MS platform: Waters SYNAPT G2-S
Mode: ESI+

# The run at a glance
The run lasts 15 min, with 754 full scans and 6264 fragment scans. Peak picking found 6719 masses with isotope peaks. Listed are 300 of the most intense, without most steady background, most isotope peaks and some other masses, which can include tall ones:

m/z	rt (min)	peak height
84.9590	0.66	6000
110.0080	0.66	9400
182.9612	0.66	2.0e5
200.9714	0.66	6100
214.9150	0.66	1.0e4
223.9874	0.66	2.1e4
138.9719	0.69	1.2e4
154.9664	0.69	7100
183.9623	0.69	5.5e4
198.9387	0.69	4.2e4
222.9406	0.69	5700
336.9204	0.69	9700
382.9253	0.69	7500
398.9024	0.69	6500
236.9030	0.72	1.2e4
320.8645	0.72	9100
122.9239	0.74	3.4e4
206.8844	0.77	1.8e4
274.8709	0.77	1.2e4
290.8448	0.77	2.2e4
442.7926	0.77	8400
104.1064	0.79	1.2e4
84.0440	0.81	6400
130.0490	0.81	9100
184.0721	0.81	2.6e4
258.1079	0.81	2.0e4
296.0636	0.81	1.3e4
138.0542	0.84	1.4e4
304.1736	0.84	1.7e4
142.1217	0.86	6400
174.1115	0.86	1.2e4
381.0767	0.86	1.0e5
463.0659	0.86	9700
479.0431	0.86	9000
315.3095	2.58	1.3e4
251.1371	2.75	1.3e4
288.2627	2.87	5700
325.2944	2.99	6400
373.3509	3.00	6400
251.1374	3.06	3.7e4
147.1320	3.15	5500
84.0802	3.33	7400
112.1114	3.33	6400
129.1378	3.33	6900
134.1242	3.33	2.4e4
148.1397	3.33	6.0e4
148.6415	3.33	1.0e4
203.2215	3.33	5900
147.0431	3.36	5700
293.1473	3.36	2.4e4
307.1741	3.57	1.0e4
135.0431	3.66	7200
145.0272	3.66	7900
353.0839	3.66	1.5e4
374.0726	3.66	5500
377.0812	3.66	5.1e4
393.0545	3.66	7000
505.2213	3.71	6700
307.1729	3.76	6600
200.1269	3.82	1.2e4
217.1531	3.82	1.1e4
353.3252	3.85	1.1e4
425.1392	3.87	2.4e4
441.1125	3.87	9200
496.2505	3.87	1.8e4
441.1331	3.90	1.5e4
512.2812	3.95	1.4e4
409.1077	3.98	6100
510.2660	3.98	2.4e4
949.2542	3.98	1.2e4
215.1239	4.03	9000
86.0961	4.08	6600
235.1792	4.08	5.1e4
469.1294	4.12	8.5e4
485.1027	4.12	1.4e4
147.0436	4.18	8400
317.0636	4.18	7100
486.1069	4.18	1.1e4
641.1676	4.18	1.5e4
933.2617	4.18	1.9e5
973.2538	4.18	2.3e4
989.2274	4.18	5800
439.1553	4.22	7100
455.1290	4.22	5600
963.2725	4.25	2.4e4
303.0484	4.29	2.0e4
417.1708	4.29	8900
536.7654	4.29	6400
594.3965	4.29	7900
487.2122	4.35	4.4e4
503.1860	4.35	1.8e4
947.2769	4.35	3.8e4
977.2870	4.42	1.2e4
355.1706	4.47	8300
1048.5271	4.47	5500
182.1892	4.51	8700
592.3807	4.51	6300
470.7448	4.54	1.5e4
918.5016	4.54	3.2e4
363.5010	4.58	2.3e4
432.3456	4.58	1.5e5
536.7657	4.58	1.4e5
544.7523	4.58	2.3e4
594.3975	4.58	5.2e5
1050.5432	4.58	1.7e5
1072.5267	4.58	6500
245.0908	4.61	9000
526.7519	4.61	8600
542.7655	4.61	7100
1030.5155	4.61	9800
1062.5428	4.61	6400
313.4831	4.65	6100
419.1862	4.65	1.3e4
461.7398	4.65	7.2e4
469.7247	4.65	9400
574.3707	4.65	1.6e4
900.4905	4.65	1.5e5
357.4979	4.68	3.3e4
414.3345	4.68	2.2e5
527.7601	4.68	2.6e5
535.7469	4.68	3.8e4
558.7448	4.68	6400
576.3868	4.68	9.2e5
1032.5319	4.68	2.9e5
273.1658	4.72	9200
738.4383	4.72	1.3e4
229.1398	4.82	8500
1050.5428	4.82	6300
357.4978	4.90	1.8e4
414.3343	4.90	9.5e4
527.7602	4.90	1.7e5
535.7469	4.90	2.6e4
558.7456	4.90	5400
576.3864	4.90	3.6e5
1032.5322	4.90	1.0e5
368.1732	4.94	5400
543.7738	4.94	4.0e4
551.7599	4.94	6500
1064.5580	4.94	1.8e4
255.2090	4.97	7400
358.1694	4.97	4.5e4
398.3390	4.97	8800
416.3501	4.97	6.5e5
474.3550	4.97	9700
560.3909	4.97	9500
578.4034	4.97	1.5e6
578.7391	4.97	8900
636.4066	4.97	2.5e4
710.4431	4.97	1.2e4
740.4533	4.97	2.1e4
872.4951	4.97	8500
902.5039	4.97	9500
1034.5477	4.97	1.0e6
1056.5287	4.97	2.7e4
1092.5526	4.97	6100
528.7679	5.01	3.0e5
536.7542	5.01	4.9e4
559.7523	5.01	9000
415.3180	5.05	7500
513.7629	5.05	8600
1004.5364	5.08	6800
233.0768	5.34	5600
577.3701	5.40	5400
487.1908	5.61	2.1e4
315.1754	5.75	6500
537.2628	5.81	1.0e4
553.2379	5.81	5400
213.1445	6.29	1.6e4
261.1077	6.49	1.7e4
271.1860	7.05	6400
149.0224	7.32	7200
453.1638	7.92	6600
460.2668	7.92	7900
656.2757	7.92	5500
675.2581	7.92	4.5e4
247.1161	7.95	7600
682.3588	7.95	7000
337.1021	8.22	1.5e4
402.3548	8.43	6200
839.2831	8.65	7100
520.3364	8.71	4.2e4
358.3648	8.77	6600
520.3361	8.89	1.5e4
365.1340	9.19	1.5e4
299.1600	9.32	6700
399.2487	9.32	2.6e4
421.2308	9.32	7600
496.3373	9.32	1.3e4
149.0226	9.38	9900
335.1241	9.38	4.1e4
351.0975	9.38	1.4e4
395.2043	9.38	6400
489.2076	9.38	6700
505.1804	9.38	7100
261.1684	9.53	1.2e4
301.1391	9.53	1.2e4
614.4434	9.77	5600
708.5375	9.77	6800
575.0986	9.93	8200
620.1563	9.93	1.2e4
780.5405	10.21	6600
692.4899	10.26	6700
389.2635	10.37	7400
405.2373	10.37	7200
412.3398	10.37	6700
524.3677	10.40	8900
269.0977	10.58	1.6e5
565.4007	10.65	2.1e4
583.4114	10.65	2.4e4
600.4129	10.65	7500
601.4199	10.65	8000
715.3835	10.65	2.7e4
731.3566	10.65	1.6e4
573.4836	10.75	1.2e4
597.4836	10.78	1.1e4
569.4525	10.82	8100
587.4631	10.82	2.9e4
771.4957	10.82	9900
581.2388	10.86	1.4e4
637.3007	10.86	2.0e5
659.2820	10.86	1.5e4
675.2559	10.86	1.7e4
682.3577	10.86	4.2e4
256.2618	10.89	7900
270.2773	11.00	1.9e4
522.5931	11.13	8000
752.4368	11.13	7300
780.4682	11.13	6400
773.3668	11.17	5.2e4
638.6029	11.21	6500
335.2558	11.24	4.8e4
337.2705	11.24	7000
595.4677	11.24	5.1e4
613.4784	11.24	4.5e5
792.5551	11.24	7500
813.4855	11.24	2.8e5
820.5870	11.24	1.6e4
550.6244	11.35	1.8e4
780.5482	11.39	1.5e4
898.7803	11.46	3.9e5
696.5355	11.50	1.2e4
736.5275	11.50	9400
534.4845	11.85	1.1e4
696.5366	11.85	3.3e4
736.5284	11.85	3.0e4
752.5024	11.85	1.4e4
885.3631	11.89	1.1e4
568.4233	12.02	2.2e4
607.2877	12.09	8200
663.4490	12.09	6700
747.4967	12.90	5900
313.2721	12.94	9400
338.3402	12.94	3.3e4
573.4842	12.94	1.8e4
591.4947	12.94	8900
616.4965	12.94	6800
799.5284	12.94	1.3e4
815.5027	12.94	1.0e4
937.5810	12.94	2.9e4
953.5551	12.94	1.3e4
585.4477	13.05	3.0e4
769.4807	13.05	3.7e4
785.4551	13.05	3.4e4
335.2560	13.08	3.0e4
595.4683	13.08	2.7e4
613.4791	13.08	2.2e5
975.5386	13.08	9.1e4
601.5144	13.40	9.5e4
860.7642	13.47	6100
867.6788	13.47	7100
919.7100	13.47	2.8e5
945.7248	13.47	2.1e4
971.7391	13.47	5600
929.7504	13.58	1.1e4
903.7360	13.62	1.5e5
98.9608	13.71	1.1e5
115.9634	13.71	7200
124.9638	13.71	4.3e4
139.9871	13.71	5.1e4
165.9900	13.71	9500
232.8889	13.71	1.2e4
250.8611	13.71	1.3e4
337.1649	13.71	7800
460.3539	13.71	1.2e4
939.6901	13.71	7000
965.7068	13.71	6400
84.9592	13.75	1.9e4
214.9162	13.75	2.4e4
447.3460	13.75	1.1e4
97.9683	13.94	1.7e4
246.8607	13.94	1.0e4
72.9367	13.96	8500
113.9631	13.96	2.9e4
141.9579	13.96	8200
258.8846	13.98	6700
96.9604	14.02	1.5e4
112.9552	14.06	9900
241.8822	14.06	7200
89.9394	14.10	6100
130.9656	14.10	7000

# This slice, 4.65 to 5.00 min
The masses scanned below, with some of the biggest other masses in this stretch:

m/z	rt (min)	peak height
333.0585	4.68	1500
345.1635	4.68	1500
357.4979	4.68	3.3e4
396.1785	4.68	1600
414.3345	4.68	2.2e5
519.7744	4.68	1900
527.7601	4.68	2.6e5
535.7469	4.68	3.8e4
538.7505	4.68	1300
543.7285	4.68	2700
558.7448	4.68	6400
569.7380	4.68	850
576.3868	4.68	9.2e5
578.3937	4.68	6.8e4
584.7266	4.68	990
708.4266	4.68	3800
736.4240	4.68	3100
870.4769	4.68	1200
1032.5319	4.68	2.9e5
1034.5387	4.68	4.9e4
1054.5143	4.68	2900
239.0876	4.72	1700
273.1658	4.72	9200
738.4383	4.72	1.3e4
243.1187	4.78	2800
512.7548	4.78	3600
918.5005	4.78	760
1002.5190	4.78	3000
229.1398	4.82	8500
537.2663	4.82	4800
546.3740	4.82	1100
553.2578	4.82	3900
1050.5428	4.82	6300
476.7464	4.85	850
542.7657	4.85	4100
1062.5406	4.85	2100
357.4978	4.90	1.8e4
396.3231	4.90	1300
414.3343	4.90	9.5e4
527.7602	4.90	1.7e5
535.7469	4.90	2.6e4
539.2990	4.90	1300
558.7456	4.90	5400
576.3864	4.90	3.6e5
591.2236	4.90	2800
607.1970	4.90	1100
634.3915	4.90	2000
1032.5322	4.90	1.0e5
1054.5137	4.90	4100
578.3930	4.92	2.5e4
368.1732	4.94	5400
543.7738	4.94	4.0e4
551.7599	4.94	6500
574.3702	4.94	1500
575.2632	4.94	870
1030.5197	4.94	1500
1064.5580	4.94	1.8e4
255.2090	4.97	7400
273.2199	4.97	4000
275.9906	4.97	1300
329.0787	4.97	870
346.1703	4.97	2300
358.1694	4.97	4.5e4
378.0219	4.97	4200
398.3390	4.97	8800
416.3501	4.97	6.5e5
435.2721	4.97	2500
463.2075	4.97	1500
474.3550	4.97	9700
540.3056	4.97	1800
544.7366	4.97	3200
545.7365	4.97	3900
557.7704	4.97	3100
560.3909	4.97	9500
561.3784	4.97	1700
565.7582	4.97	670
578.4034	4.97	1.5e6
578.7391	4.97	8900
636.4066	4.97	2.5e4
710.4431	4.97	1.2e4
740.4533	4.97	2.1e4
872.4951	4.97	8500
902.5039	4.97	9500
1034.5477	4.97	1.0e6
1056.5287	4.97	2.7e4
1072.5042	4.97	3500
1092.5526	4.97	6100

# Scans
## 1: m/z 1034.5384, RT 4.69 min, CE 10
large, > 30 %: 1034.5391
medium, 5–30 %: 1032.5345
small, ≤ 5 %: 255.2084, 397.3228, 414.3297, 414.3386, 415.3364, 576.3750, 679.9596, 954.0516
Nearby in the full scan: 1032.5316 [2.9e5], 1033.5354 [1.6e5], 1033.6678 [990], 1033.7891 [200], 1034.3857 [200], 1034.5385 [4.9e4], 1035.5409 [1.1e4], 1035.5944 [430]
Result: Ion formula probably C50H82NO21+. The selected precursor is its M+2 isotope peak. Estimated probability 0.68.

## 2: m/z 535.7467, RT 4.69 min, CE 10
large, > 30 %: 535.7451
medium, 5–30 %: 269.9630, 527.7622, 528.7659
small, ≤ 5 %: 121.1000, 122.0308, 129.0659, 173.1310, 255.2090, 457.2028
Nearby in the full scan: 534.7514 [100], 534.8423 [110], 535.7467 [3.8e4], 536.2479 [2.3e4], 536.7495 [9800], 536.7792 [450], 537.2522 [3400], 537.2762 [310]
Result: Reads as multiply charged ion. This ion alone may not settle the call. Estimated probability 0.90.

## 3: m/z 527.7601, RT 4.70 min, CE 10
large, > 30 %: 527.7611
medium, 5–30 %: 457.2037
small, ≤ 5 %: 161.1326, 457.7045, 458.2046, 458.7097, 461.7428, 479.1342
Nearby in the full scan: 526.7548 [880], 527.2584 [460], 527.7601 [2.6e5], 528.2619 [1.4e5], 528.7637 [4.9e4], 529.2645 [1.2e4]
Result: Reads as multiply charged ion. This ion alone may not settle the call. Estimated probability 0.90.

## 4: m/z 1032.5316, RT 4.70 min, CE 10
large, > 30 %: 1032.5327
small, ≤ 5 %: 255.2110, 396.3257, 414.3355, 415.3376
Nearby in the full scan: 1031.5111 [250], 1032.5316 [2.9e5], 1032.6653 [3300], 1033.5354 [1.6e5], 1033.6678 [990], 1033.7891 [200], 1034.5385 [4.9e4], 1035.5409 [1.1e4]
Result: Composition C50H82NO21+; not identified further. Estimated probability 0.92. Class: Steroids and steroid derivatives.
Peak formulas, by exact mass:
- m/z 1032.5327 C50H82NO21+ precursor
- m/z 414.3355 C27H44NO2+
- m/z 396.3257 C27H42NO+
- m/z 255.2110 C19H27+

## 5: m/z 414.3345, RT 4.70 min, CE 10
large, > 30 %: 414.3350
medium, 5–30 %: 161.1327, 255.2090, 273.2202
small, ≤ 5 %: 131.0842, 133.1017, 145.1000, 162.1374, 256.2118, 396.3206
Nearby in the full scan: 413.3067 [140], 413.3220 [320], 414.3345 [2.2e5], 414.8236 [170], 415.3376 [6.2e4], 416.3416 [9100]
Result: Comes out with scan 4, whose fragments include this mass, so it may be a piece formed before the scan. Going by this scan only: Composition C27H44NO2+; not identified further. Possibly formed in the source. Estimated probability 1.00.
Peak formulas, by exact mass:
- m/z 414.3350 C27H44NO2+ precursor
- m/z 273.2202 C19H29O+ (loss of C8H15NO)
- m/z 255.2090 C19H27+ (loss of C8H17NO2)
- m/z 161.1327 C12H17+
- m/z 145.1000 C11H13+
- m/z 133.1017 C10H13+
- m/z 131.0842 C10H11+

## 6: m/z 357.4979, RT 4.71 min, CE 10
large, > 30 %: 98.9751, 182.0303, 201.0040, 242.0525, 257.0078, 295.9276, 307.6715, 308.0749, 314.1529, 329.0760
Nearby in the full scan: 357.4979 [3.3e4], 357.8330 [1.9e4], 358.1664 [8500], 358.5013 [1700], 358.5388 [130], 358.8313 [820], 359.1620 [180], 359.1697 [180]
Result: Reads as multiply charged ion. This ion alone may not settle the call. Estimated probability 0.90.

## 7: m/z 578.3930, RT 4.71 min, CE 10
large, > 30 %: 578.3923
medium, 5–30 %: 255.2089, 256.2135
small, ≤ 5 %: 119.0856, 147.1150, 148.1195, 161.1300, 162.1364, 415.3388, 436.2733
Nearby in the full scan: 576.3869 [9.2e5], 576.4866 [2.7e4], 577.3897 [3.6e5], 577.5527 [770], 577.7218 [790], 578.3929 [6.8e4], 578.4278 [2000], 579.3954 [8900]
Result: Ion formula probably C33H54NO7+. The selected precursor is its M+2 isotope peak.

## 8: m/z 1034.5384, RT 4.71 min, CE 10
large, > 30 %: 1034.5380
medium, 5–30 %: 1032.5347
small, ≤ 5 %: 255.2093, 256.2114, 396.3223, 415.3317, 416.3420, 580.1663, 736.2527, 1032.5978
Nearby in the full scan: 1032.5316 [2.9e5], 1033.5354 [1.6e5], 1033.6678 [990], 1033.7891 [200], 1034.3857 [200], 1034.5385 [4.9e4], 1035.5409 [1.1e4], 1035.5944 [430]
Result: Ion formula probably C50H82NO21+. The selected precursor is its M+2 isotope peak. Estimated probability 0.68.

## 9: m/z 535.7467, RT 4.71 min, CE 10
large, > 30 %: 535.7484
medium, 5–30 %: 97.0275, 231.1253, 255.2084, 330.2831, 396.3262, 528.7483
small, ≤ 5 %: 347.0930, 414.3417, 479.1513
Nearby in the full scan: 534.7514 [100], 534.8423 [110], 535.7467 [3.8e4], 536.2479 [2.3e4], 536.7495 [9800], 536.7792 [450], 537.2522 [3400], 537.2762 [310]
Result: Reads as multiply charged ion. This ion alone may not settle the call. Estimated probability 0.90.

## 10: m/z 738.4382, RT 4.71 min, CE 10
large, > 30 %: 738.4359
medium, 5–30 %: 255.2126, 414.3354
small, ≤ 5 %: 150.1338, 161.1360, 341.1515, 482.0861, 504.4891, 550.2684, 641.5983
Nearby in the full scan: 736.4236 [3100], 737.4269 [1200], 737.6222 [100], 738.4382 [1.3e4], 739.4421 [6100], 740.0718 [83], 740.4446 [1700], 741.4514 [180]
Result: Neutral losses: C12H20O10 to 414.3354.

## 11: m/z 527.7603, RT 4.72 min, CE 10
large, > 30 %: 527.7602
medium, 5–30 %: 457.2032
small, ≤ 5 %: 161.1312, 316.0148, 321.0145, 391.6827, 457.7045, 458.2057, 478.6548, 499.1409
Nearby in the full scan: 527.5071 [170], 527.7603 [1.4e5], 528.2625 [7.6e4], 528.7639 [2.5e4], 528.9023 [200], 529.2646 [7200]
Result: Reads as multiply charged ion. This ion alone may not settle the call. Estimated probability 0.90.

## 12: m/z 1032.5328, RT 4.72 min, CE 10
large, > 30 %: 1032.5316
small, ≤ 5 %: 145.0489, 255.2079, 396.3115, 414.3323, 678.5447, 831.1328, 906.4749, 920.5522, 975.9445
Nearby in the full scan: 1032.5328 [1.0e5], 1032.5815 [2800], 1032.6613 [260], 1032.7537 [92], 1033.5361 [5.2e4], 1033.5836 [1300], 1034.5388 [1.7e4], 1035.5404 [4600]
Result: Ion formula probably C50H82NO21+.

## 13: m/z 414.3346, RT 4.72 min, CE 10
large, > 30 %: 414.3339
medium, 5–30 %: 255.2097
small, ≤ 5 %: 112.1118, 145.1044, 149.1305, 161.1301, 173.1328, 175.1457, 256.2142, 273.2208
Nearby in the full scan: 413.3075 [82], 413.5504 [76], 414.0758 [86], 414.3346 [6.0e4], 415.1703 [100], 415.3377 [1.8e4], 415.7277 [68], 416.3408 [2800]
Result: Appears at about the same time as scan 4, whose fragments include this mass, so it may be a piece formed before the scan. Without that clue: Ion formula probably C27H44NO2+.

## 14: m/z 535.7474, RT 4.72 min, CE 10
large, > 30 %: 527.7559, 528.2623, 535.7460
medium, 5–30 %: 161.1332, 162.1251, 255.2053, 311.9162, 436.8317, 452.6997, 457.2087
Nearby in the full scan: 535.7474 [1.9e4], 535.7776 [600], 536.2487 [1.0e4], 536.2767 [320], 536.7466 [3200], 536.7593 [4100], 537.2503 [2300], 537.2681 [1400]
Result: Reads as multiply charged ion. This ion alone may not settle the call. Estimated probability 0.90.

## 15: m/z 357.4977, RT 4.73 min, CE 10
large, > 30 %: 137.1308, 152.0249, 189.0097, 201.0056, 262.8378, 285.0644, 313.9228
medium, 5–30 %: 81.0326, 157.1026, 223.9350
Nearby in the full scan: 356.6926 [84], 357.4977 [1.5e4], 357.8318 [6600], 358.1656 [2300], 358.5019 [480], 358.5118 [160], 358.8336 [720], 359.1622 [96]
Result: Reads as multiply charged ion. This ion alone may not settle the call. Estimated probability 0.90.

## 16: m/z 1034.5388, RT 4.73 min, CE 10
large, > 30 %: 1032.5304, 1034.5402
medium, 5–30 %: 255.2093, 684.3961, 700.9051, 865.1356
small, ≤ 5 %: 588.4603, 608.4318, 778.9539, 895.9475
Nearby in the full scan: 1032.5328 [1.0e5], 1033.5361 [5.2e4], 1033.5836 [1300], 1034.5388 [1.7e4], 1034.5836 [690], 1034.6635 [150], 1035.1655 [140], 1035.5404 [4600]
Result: Ion formula probably C50H82NO21+. The selected precursor is its M+2 isotope peak. Estimated probability 0.69.

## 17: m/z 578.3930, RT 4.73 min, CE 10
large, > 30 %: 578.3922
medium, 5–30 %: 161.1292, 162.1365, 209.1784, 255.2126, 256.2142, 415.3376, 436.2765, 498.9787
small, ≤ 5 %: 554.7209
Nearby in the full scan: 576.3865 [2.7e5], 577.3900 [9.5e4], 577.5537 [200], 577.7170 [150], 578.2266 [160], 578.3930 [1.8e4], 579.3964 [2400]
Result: No annotation.

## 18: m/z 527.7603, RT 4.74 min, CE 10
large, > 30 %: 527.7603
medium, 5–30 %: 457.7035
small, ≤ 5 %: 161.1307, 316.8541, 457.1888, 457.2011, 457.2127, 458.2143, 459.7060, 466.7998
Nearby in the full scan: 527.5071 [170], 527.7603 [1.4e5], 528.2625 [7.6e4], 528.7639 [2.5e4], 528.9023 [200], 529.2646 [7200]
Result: Reads as multiply charged ion. This ion alone may not settle the call. Estimated probability 0.90.

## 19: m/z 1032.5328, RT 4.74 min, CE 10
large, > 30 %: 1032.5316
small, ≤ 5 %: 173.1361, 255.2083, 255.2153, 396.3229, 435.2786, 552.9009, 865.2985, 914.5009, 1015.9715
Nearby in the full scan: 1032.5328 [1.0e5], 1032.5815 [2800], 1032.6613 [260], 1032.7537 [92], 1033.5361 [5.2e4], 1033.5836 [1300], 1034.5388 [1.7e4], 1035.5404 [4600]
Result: Ion formula probably C50H82NO21+.

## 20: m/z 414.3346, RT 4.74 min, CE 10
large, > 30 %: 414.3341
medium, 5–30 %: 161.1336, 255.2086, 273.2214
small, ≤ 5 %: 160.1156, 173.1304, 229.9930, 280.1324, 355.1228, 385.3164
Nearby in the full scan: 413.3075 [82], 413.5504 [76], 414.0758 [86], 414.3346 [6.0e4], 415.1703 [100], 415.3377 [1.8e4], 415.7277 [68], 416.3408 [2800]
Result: Comes out with scan 4, which has this ion among its fragments, so it may be a piece broken off in the ion source. From this scan alone: Ion formula probably C27H44NO2+.

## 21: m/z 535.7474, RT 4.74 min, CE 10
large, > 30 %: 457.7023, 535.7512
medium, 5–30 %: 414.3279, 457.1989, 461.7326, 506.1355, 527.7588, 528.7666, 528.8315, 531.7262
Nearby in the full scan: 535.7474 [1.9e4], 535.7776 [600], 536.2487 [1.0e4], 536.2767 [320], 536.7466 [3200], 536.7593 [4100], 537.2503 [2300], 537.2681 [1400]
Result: Reads as multiply charged ion. This ion alone may not settle the call. Estimated probability 0.90.

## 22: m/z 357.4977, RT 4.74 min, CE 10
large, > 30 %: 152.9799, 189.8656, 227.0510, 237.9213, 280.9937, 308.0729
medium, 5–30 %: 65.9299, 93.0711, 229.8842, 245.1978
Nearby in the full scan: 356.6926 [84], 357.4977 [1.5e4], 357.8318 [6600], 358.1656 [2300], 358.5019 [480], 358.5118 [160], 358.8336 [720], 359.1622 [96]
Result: Reads as multiply charged ion. This ion alone may not settle the call. Estimated probability 0.90.

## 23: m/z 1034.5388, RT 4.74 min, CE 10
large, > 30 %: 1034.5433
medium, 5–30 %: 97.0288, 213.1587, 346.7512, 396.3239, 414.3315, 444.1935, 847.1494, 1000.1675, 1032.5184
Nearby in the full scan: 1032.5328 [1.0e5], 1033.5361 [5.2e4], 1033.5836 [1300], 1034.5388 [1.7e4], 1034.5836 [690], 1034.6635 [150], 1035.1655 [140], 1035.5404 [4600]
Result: Ion formula probably C50H82NO21+. The selected precursor is its M+2 isotope peak.

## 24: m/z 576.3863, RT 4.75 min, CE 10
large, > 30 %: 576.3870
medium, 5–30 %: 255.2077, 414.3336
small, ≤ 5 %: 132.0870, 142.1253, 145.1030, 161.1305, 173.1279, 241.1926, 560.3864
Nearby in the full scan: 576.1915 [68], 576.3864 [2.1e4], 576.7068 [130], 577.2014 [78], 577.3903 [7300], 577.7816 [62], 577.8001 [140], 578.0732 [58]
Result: Ion formula probably C33H54NO7+.

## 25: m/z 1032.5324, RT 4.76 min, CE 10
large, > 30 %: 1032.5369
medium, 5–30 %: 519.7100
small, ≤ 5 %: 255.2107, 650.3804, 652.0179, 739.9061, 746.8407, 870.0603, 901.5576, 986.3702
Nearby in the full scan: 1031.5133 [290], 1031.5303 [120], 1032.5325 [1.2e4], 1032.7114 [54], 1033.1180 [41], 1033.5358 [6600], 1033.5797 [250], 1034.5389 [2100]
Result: Ion formula probably C50H82NO21+. This scan alone may not settle the call.

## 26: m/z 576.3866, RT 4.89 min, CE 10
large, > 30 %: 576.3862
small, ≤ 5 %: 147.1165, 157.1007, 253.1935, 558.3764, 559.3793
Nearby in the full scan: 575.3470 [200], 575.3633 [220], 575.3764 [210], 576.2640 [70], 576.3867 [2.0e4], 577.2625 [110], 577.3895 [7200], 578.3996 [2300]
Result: Ion C33H54NO7+, likely [M+H]+ of C33H53NO7; structure open. Estimated probability 0.95. Class: Steroids and steroid derivatives.
Possible structures for C33H53NO7 [M+H]+ (probability):
- 45% 3beta-{O-glucopyranosyloxy}-22alphaN-spirosol-5-ene, CC1CCC2(NC1)OC1CC3C4CC=C5CC(OC6OC(CO)C(O)C(O)C6O)CCC5(C)C4CCC3(C)C1C2C
- 5% CC1CCC2(NC1)OC1CC3C4CC=C5CC(OC6C(O)C(O)OC(CO)C6O)CCC5(C)C4CCC3(C)C1C2C (in silico)
- 5% CC1CC(O)C2C(C)C3C(CC4C5CC=C6CC(OC7OC(CO)C(O)C(O)C7O)CCC6(C)C5CCC43C)N2C1
- 45% something else
Peak formulas, by exact mass:
- m/z 576.3862 C33H54NO7+ precursor
- m/z 558.3764 C33H52NO6+ (loss of H2O)
- m/z 253.1935 C19H25+
- m/z 157.1007 C12H13+
- m/z 147.1165 C11H15+

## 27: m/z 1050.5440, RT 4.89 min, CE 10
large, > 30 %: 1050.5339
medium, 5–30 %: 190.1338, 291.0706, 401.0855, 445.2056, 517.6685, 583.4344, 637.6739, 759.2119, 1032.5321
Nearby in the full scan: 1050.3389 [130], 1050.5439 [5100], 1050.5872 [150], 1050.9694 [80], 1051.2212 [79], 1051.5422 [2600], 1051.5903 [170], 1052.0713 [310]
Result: Composition C50H84NO22+; not identified further. This ion alone may not settle the call. Estimated probability 0.93.
Peak formulas, by exact mass:
- m/z 1050.5339 C50H84NO22+ precursor
- m/z 1032.5321 C50H82NO21+ (loss of H2O)
- m/z 583.4344 C37H59O5+
- m/z 445.2056 C21H33O10+
- m/z 401.0855 C20H17O9+
- m/z 291.0706 C11H15O9+
- m/z 190.1338 C13H18O+•

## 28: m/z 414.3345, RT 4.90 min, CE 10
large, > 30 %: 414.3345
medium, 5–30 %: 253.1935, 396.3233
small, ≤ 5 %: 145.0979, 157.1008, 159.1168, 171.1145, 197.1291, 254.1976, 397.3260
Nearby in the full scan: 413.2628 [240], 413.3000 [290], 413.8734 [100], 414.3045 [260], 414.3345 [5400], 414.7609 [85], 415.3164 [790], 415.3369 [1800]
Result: Composition C27H44NO2+; not identified further. Possibly formed in the source. Estimated probability 1.00.
Peak formulas, by exact mass:
- m/z 414.3345 C27H44NO2+ precursor
- m/z 396.3233 C27H42NO+ (loss of H2O)
- m/z 253.1935 C19H25+ (loss of C8H19NO2)
- m/z 159.1168 C12H15+
- m/z 157.1008 C12H13+

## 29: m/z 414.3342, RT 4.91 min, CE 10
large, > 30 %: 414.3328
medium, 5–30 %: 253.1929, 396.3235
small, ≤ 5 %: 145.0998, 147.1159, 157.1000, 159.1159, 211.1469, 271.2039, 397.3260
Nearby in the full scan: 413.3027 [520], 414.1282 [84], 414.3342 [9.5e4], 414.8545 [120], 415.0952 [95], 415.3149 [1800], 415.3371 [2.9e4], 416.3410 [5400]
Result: Composition C27H44NO2+; not identified further. Estimated probability 1.00. Class: Steroids and steroid derivatives. Possibly formed in the source.
Peak formulas, by exact mass:
- m/z 414.3328 C27H44NO2+ precursor
- m/z 396.3235 C27H42NO+ (loss of H2O)
- m/z 271.2039 C19H27O+ (loss of C8H17NO)
- m/z 253.1929 C19H25+ (loss of C8H19NO2)
- m/z 211.1469 C16H19+
- m/z 159.1159 C12H15+
- m/z 157.1000 C12H13+
- m/z 147.1159 C11H15+
- m/z 145.0998 C11H13+

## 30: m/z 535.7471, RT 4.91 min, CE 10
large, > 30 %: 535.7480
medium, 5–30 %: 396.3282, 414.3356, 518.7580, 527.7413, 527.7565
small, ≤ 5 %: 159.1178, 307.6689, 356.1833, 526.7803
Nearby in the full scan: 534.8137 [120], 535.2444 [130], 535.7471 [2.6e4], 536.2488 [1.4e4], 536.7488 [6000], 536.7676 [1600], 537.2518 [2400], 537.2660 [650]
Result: Reads as multiply charged ion. This ion alone may not settle the call. Estimated probability 0.90.

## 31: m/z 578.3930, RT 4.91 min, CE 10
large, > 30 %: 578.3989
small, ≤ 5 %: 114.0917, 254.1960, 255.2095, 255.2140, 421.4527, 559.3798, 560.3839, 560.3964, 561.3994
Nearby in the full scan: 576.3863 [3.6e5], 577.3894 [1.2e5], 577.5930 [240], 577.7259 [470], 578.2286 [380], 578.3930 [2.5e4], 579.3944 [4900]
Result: Composition C33H54NO7+; not identified further. The selected precursor is its M+2 isotope peak.

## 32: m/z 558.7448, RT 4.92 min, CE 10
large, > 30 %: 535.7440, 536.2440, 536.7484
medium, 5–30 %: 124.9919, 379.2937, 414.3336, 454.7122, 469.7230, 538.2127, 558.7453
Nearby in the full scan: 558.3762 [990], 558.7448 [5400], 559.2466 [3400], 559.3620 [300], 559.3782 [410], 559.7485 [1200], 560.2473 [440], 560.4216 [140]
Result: No annotation. The spectrum may be mixed.

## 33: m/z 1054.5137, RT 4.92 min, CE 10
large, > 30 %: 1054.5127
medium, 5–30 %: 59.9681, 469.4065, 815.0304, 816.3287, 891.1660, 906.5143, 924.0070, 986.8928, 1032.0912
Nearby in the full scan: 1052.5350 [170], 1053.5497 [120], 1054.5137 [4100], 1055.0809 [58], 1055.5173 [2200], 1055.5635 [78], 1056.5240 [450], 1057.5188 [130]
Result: Composition C50H81NNaO21+; not identified further. This ion alone may not settle the call.

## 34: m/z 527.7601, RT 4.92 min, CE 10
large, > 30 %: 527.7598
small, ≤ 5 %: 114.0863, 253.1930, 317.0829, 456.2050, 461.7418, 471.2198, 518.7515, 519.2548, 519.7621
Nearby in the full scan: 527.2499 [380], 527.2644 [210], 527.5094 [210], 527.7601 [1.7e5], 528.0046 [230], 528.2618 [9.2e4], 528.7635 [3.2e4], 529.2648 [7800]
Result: Reads as multiply charged ion. This ion alone may not settle the call. Estimated probability 0.90.

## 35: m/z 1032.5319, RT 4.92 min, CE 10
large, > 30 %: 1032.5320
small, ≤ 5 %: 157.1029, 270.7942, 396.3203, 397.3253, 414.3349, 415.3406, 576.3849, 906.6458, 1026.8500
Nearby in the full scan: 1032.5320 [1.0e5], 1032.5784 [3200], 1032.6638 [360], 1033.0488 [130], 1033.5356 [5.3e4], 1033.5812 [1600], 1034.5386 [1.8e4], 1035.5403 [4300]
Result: Ion C50H82NO21+, likely [M+H]+ of C50H81NO21; structure open. Estimated probability 0.74.
Peak formulas, by exact mass:
- m/z 1032.5320 C50H82NO21+ precursor
- m/z 415.3406 C24H47O5+
- m/z 414.3349 C27H44NO2+

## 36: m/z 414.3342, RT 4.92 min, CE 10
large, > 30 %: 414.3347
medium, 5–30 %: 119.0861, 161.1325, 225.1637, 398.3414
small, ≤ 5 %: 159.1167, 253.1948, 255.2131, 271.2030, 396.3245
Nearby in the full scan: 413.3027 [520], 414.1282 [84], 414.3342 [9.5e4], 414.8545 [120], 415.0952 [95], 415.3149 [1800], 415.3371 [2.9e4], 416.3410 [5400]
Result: Comes out with scan 35, whose fragments include this mass, so it may be a piece formed before the scan. Without that clue: Composition C27H44NO2+; not identified further. Possibly formed in the source.

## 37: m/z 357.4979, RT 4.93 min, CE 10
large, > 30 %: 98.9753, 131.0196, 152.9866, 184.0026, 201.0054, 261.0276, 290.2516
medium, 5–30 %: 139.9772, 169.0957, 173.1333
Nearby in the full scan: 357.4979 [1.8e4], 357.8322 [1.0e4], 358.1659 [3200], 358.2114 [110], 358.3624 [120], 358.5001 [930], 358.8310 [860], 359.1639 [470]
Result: Reads as multiply charged ion. This ion alone may not settle the call. Estimated probability 0.90.

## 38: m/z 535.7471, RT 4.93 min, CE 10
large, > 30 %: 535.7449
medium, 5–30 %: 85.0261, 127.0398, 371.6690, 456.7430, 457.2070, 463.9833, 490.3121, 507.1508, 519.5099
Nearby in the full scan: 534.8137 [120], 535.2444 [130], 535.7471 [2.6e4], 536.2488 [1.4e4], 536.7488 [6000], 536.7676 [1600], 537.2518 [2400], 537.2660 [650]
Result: Reads as multiply charged ion. This ion alone may not settle the call. Estimated probability 0.90.

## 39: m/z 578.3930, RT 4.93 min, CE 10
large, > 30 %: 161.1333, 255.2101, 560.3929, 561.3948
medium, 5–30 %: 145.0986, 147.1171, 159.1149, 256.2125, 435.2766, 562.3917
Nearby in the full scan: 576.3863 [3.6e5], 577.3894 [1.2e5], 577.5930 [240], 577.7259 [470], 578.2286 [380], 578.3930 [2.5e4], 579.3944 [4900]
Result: Ion formula probably C33H54NO7+. The selected precursor is its M+2 isotope peak.

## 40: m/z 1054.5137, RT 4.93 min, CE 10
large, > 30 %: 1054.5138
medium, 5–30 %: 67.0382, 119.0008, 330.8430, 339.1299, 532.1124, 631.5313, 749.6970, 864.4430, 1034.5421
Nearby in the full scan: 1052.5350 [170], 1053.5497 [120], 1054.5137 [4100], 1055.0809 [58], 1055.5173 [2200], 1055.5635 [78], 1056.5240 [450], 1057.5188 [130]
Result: Appears at about the same time as scan 35, and together they fit one molecule, C50H81NO21, as [M+H]+ there and [M+Na]+ here. That would make the ion C50H81NNaO21+.

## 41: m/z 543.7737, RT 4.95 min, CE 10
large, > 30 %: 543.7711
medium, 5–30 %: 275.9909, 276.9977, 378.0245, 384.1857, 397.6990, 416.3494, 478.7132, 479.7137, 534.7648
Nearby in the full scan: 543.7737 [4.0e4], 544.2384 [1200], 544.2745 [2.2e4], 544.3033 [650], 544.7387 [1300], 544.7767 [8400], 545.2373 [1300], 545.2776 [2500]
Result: Reads as multiply charged ion. This ion alone may not settle the call. Estimated probability 0.90.

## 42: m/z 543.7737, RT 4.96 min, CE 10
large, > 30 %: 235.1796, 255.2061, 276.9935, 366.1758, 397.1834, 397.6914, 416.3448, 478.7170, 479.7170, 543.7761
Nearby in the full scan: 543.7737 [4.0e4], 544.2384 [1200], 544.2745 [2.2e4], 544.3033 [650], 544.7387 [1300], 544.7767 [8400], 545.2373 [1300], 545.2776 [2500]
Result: Reads as multiply charged ion. This ion alone may not settle the call. Estimated probability 0.90.

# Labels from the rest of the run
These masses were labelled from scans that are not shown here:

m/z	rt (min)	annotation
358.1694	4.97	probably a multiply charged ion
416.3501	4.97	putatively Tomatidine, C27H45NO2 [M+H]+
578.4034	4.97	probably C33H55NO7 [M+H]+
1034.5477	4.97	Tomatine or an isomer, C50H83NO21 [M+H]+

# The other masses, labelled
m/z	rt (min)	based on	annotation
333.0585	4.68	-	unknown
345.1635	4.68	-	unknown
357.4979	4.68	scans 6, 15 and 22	probably a multiply charged ion
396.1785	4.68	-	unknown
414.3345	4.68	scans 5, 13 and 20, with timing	C27H44NO2+, probably an in-source fragment of the molecule that gives 576.3868 (tentatively C33H54NO7+)
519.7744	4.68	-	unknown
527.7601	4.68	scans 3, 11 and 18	probably a multiply charged ion
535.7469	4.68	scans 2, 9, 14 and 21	probably a multiply charged ion
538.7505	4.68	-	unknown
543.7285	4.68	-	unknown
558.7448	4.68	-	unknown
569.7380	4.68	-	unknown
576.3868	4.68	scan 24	tentatively C33H54NO7+
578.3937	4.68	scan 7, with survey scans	probably an isotope peak of 576.3868
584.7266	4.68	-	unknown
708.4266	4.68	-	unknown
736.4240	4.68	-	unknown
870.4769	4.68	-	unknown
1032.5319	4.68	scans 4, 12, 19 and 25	C50H82NO21+
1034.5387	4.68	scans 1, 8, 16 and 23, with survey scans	probably an isotope peak of 1032.5319
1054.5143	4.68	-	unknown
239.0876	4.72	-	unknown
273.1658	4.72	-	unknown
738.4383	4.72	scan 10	unknown
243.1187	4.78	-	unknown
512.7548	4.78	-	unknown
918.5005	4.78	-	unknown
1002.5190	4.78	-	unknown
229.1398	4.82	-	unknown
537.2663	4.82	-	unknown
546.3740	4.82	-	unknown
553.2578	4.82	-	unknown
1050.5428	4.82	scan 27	probably C50H84NO22+
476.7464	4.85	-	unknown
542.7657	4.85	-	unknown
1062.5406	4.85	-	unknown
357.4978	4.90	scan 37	probably a multiply charged ion
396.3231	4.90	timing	probably an in-source fragment of the molecule that gives 1032.5322 (C50H81NO21)
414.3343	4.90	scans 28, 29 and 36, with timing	C27H44NO2+, probably an in-source fragment of the molecule that gives 1032.5322 (C50H81NO21)
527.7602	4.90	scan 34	probably a multiply charged ion
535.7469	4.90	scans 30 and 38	probably a multiply charged ion
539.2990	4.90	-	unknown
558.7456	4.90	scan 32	unknown
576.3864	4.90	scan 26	probably C33H53NO7 [M+H]+
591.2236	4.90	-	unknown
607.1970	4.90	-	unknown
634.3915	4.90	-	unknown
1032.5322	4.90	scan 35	probably C50H81NO21 [M+H]+
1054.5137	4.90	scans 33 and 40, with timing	probably [M+Na]+ of the molecule that gives 1032.5322 (C50H81NO21)
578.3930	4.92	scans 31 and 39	perhaps an isotope peak of C33H54NO7+
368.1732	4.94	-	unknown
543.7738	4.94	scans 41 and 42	probably a multiply charged ion
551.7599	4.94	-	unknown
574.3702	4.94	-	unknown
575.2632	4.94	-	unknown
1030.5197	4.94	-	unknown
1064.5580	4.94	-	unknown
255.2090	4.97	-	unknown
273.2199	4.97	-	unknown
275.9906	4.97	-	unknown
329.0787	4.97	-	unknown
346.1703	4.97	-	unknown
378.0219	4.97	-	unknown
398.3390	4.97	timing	probably [M+H-H2O]+ of the molecule that gives 416.3501 (putatively Tomatidine)
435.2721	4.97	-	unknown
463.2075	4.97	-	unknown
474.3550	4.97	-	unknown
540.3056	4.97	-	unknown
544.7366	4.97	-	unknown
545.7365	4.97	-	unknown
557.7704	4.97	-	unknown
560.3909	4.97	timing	probably [M+H-H2O]+ of the molecule that gives 578.4034 (C33H55NO7)
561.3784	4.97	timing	probably [M+H-NH3]+ of the molecule that gives 578.4034 (C33H55NO7)
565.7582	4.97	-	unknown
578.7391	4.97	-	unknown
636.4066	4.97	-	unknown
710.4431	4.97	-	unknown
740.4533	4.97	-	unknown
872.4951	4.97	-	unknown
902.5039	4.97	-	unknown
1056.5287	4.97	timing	probably [M+Na]+ of the molecule that gives 1034.5477 (Tomatine or an isomer)
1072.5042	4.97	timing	probably [M+K]+ of the molecule that gives 1034.5477 (Tomatine or an isomer)
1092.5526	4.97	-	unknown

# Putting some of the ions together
- At 4.90 min, 4 masses probably come from one molecule, C50H81NO21: 1032.5322 [M+H]+, 1054.5137 [M+Na]+, 396.3231 fragment and 414.3343 fragment.
- At 4.97 min, 3 masses probably come from one molecule, Tomatine or an isomer (C50H83NO21): 1034.5477 [M+H]+, 1056.5287 [M+Na]+ and 1072.5042 [M+K]+.
- At 4.97 min, 2 masses probably come from one molecule, putatively Tomatidine (C27H45NO2): 416.3501 [M+H]+ and 398.3390 [M+H-H2O]+.
- At 4.97 min, 3 masses probably come from one molecule, C33H55NO7: 578.4034 [M+H]+, 560.3909 [M+H-H2O]+ and 561.3784 [M+H-NH3]+.